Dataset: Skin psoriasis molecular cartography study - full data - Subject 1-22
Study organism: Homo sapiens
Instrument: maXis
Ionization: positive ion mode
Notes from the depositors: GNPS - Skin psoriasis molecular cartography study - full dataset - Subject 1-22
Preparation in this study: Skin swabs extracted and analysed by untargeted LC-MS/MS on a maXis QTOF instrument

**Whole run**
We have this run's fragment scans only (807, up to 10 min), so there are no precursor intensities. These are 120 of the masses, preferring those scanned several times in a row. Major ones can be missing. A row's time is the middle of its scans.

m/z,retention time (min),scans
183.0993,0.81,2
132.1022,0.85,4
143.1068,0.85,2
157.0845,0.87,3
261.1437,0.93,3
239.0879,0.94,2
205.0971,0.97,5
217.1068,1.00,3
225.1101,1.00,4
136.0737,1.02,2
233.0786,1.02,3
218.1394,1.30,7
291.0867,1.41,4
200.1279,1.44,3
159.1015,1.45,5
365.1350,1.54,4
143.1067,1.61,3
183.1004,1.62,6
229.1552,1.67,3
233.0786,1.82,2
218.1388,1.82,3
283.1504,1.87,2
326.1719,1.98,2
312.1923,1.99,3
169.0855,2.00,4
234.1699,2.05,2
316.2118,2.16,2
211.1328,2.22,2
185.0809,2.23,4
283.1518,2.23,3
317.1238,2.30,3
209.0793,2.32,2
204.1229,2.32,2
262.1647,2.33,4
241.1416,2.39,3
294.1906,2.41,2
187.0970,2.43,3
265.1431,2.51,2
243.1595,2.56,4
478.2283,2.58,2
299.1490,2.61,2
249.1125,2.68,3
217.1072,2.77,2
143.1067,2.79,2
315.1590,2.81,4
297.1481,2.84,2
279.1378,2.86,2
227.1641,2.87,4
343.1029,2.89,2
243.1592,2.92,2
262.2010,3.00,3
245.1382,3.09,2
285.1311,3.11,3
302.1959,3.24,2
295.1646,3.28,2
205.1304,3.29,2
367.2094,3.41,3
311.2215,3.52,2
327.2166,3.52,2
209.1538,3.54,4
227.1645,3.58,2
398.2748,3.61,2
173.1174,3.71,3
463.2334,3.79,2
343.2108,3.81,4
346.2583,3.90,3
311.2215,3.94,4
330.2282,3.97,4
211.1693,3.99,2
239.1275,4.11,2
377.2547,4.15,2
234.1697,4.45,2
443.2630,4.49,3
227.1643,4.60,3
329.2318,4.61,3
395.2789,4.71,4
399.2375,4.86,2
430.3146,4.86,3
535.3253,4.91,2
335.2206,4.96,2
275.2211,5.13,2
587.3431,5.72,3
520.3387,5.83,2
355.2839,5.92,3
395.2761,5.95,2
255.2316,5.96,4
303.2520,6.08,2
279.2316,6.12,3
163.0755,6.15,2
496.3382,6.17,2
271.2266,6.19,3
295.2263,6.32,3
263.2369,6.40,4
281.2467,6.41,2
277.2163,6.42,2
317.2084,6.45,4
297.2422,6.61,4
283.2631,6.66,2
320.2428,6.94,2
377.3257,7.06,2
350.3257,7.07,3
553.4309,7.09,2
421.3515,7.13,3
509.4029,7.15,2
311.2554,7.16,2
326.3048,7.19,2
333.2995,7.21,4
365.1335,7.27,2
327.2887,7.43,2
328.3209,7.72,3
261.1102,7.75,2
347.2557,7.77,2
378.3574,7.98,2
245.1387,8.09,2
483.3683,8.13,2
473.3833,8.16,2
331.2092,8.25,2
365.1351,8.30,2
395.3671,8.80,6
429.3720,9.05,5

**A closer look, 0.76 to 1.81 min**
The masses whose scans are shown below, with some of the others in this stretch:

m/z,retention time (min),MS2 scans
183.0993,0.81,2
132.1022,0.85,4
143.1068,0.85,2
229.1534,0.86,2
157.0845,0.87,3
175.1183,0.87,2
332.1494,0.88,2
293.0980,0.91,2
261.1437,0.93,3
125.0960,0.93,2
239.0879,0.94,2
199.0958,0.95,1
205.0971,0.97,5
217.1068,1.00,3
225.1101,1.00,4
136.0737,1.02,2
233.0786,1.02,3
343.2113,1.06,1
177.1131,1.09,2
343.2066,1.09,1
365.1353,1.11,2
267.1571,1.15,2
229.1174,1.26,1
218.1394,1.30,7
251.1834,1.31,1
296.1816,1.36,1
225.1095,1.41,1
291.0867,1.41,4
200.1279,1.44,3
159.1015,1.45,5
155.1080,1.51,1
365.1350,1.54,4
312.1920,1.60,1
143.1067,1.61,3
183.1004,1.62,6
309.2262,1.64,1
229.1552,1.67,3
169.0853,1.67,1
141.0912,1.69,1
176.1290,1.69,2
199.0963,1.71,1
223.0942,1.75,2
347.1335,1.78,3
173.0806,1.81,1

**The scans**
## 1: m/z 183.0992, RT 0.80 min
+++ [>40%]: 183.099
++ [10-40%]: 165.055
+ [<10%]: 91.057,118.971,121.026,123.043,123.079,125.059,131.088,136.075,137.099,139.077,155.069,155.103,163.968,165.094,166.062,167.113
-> Mass differences fit CO to 155.103, C2H4 to 155.069, C2H4O2 to 123.079.

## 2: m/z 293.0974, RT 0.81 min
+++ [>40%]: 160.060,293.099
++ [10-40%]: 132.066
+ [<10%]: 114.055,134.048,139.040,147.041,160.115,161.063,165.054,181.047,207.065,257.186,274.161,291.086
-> Likely EDTA, O=C(O)CN(CCN(CC(=O)O)CC(=O)O)CC(=O)O (C10H16N2O8, [M+H]+). Confidence 0.90. Class: Carboxylic acids and derivatives.
Chance of each structure for C10H16N2O8 [M+H]+: EDTA, O=C(O)CN(CCN(CC(=O)O)CC(=O)O)CC(=O)O: 90% | not listed: 10%

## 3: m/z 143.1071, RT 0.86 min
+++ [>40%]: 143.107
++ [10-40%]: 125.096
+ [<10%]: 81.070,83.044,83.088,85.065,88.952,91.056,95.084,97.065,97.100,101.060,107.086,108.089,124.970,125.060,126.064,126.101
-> Mass differences fit H2O to 125.096, 2 H2O to 107.086, C2H6O to 97.065. Likely formula C8H14O2 ([M+H]+, ion C8H15O2+). Confidence 0.89. Class: Lactones.
Chance of each structure for C8H14O2 [M+H]+: CCCC1CCCC(=O)O1: 22% | gamma-Octanolactone, CCCCC1CCC(=O)O1: 12% | not listed: 66%

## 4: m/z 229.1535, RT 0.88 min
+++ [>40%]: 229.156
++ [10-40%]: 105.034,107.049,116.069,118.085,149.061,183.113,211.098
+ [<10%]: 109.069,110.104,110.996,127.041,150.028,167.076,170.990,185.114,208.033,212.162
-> Mass differences fit C2H6O to 183.113. Ion formula probably C11H21N2O3+. The call may need more than this one scan.

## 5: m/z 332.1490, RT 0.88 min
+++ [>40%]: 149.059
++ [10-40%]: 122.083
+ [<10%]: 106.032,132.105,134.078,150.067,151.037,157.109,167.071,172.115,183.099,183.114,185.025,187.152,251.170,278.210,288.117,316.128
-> Ion formula C18H22NO5+; adduct and structure open. Confidence 0.96.

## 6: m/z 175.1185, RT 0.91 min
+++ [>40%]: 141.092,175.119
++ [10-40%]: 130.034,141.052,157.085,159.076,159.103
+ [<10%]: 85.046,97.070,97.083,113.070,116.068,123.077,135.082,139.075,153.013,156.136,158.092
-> Mass differences fit NH3 to 158.092. Ion formula probably C6H15N4O2+. A better scan would help confirm this.

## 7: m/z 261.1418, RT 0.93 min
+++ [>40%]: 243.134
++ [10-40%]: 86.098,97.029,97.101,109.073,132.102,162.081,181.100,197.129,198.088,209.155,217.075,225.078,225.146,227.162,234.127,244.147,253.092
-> By mass alone: 132.102 C6H14NO2+, 97.101 C7H13+.

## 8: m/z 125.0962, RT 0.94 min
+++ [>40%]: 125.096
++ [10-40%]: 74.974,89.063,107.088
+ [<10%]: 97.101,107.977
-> Elutes with scan 3, and together they fit one molecule, C8H14O2, as [M+H]+ there and [M+H-H2O]+ here. The ion is then C8H13O+.

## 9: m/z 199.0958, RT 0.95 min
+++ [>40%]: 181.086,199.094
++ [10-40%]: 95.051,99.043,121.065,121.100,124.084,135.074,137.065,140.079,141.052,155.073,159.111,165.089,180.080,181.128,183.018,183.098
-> Mass differences fit H2O to 181.086.

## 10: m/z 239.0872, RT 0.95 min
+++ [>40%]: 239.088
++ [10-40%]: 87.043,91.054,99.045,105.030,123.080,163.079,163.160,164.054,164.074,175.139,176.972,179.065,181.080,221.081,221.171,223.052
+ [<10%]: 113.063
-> Mass differences fit C2H4O2 to 179.065. Ion formula probably C10H16NaO5+. This ion alone may not settle the call.

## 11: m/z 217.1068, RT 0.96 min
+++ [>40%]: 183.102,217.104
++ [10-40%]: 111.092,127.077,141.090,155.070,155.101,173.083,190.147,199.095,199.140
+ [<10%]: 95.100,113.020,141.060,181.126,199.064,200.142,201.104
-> By mass alone: 111.092 C6H11N2+. Candidate ion formulas, none certain: C10H17O5+, score 0.46.

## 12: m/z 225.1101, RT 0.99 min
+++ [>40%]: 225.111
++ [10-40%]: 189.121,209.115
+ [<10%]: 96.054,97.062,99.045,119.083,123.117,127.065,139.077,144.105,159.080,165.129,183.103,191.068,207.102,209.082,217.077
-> Ion formula probably C10H18NaO4+. A better scan would help confirm this.

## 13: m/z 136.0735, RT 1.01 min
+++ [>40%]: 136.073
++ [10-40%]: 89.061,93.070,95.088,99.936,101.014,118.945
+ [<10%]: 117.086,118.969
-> Ion formula probably C6H11NNaO+. This ion alone may not settle the call.

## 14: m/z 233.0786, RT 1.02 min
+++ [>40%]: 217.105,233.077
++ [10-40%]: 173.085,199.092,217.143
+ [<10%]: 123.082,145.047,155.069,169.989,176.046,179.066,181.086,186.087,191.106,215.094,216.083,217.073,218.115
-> Ion formula probably C11H14NaO4+. This ion alone may not settle the call.

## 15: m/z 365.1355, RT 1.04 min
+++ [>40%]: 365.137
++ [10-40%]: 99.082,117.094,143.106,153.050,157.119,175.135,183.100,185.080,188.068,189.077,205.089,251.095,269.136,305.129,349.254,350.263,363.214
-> Ion formula probably C20H22NaO5+. This ion alone may not settle the call.

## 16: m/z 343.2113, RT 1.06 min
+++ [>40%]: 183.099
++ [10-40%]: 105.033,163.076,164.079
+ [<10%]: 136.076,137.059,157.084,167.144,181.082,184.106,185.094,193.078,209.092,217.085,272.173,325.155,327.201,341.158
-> Ion formula C16H32NaO6+; adduct and structure open. Confidence 0.97.

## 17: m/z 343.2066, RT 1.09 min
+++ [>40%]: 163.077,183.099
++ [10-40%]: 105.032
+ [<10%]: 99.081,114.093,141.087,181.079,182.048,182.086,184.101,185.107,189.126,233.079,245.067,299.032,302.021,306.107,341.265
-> Ion formula probably C16H32NaO6+. A better scan would help confirm this. Confidence 0.81.

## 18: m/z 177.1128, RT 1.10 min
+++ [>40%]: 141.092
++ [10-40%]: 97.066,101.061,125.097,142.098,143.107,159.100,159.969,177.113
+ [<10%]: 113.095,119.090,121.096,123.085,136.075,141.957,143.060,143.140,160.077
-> Mass differences fit 2 H2O to 141.092. Ion formula C8H17O4+; adduct and structure open. A better scan would help confirm this.

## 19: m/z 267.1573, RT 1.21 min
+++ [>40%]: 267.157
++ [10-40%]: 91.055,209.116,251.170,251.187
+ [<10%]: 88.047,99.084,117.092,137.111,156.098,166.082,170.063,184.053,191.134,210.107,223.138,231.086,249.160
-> Ion formula probably C15H23O4+. A better scan would help confirm this.

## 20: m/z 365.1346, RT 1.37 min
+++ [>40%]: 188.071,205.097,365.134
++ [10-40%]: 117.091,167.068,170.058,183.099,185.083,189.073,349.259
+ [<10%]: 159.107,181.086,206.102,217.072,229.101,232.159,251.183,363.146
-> Ion formula probably C20H22NaO5+. This ion alone may not settle the call.

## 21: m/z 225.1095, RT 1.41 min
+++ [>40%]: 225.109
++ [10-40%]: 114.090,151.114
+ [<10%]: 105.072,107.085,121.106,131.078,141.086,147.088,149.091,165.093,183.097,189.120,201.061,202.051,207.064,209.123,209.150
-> Ion formula probably C10H18NaO4+. A better scan would help confirm this.

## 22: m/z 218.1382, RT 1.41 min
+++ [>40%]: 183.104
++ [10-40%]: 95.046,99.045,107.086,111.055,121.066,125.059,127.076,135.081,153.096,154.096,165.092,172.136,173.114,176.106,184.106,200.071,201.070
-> Ion formula C10H20NO4+; adduct and structure open.

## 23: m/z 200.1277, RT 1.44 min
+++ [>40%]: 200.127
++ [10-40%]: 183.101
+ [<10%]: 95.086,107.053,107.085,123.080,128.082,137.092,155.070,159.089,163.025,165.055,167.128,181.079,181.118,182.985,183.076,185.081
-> Mass differences fit NH3 to 183.101, C2H7N to 155.070. Ion formula C10H18NO3+; adduct and structure open.

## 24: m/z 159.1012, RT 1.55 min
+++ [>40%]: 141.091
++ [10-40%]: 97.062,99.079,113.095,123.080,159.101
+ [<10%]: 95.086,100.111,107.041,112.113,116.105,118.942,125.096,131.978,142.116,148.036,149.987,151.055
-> Mass differences fit H2O to 141.091, 2 H2O to 123.080, CH2O2 to 113.095, C2H4O2 to 99.079. Likely formula C8H14O3 ([M+H]+, ion C8H15O3+). A better scan would help confirm this. Confidence 0.92.

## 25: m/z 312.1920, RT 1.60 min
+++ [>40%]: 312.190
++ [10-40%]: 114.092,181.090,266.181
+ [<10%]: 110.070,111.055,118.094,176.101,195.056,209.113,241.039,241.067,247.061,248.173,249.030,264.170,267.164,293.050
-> By mass alone: 114.092 C6H12NO+, 111.055 C5H7N2O+.

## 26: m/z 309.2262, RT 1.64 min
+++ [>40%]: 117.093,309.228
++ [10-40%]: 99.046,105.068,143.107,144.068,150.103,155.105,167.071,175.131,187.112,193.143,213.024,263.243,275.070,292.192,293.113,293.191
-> Ion formula probably C15H33O6+. Some main peaks are unassigned, so the spectrum may be mixed.

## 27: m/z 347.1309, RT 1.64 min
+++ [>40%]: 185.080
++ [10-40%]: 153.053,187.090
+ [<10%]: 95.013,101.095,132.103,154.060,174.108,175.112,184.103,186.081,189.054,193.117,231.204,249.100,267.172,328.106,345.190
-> Ion formula probably C13H24NaO9+. Confidence 0.58.

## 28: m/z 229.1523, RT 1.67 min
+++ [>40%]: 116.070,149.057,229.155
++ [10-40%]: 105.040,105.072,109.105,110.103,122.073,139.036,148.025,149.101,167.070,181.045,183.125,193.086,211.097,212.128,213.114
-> By mass alone: 116.070 C5H10NO2+.

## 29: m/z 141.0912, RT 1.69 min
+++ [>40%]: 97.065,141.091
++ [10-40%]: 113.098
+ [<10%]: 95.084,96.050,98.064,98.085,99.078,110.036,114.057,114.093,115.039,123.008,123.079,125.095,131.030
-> Ion formula C8H13O2+; adduct and structure open. A better scan would help confirm this. Confidence 0.97.

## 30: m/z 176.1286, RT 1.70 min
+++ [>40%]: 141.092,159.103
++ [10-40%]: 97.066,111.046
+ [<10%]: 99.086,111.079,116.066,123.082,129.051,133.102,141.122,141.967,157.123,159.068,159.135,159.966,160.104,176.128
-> Mass differences fit NH3 to 159.103, H2O + NH3 to 141.092. Likely formula C8H14O3 ([M+NH4]+, ion C8H18NO3+). A better scan would help confirm this. Confidence 0.86.

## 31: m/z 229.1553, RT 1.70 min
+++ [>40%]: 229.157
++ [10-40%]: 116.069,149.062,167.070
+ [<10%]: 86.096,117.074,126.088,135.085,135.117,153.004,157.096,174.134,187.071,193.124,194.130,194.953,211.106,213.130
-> By mass alone: 135.117 C10H15+, 86.096 C5H12N+. Commonly read as 86.096 (leucine or isoleucine immonium), though other structures fit.

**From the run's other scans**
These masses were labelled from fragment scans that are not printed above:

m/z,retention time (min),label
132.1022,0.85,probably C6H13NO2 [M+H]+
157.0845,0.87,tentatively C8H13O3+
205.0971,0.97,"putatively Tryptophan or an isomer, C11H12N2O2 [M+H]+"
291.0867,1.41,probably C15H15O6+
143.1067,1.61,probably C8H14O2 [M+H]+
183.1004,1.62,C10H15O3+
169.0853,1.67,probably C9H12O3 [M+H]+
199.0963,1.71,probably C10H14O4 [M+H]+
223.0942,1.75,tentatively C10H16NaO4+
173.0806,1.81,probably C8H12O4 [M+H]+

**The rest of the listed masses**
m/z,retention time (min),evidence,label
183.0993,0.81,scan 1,unknown
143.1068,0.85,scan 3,probably C8H14O2 [M+H]+
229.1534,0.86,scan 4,tentatively C11H21N2O3+
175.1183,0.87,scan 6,tentatively C6H15N4O2+
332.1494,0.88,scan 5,C18H22NO5+
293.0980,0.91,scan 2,"likely EDTA, C10H16N2O8 [M+H]+, usually a lab contaminant"
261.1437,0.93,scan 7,unknown
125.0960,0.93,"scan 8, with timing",probably [M+H-H2O]+ of the molecule that gives 143.1068 (C8H14O2)
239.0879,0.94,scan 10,tentatively C10H16NaO5+
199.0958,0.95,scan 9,unknown
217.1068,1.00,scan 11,unknown
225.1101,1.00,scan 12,tentatively C10H18NaO4+
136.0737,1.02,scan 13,tentatively C6H11NNaO+
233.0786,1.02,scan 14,tentatively C11H14NaO4+
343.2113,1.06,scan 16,C16H32NaO6+
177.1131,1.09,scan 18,probably C8H17O4+
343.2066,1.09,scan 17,tentatively C16H32NaO6+
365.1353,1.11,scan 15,tentatively C20H22NaO5+
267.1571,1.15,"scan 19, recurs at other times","tentatively C15H23O4+ (perhaps background, or a peak's tail)"
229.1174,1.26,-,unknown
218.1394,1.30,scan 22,probably C10H20NO4+
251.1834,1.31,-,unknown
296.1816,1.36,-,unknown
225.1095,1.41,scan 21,tentatively C10H18NaO4+
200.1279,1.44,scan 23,probably C10H18NO3+
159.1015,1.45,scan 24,probably C8H14O3 [M+H]+
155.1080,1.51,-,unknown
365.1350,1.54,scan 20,tentatively C20H22NaO5+
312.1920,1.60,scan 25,unknown
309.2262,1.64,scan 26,tentatively C15H33O6+ (the spectrum may be mixed)
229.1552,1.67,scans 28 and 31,unknown
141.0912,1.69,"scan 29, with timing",probably [M+H-H2O]+ of the molecule that gives 176.1290 (C8H14O3)
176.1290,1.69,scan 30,probably C8H14O3 [M+NH4]+
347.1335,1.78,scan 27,tentatively C13H24NaO9+

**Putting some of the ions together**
- At 0.85 min, 2 masses probably come from one molecule, C8H14O2: 143.1068 [M+H]+ and 125.0960 [M+H-H2O]+.
- At 1.69 min, 2 masses probably come from one molecule, C8H14O3: 176.1290 [M+NH4]+ and 141.0912 [M+H-H2O]+.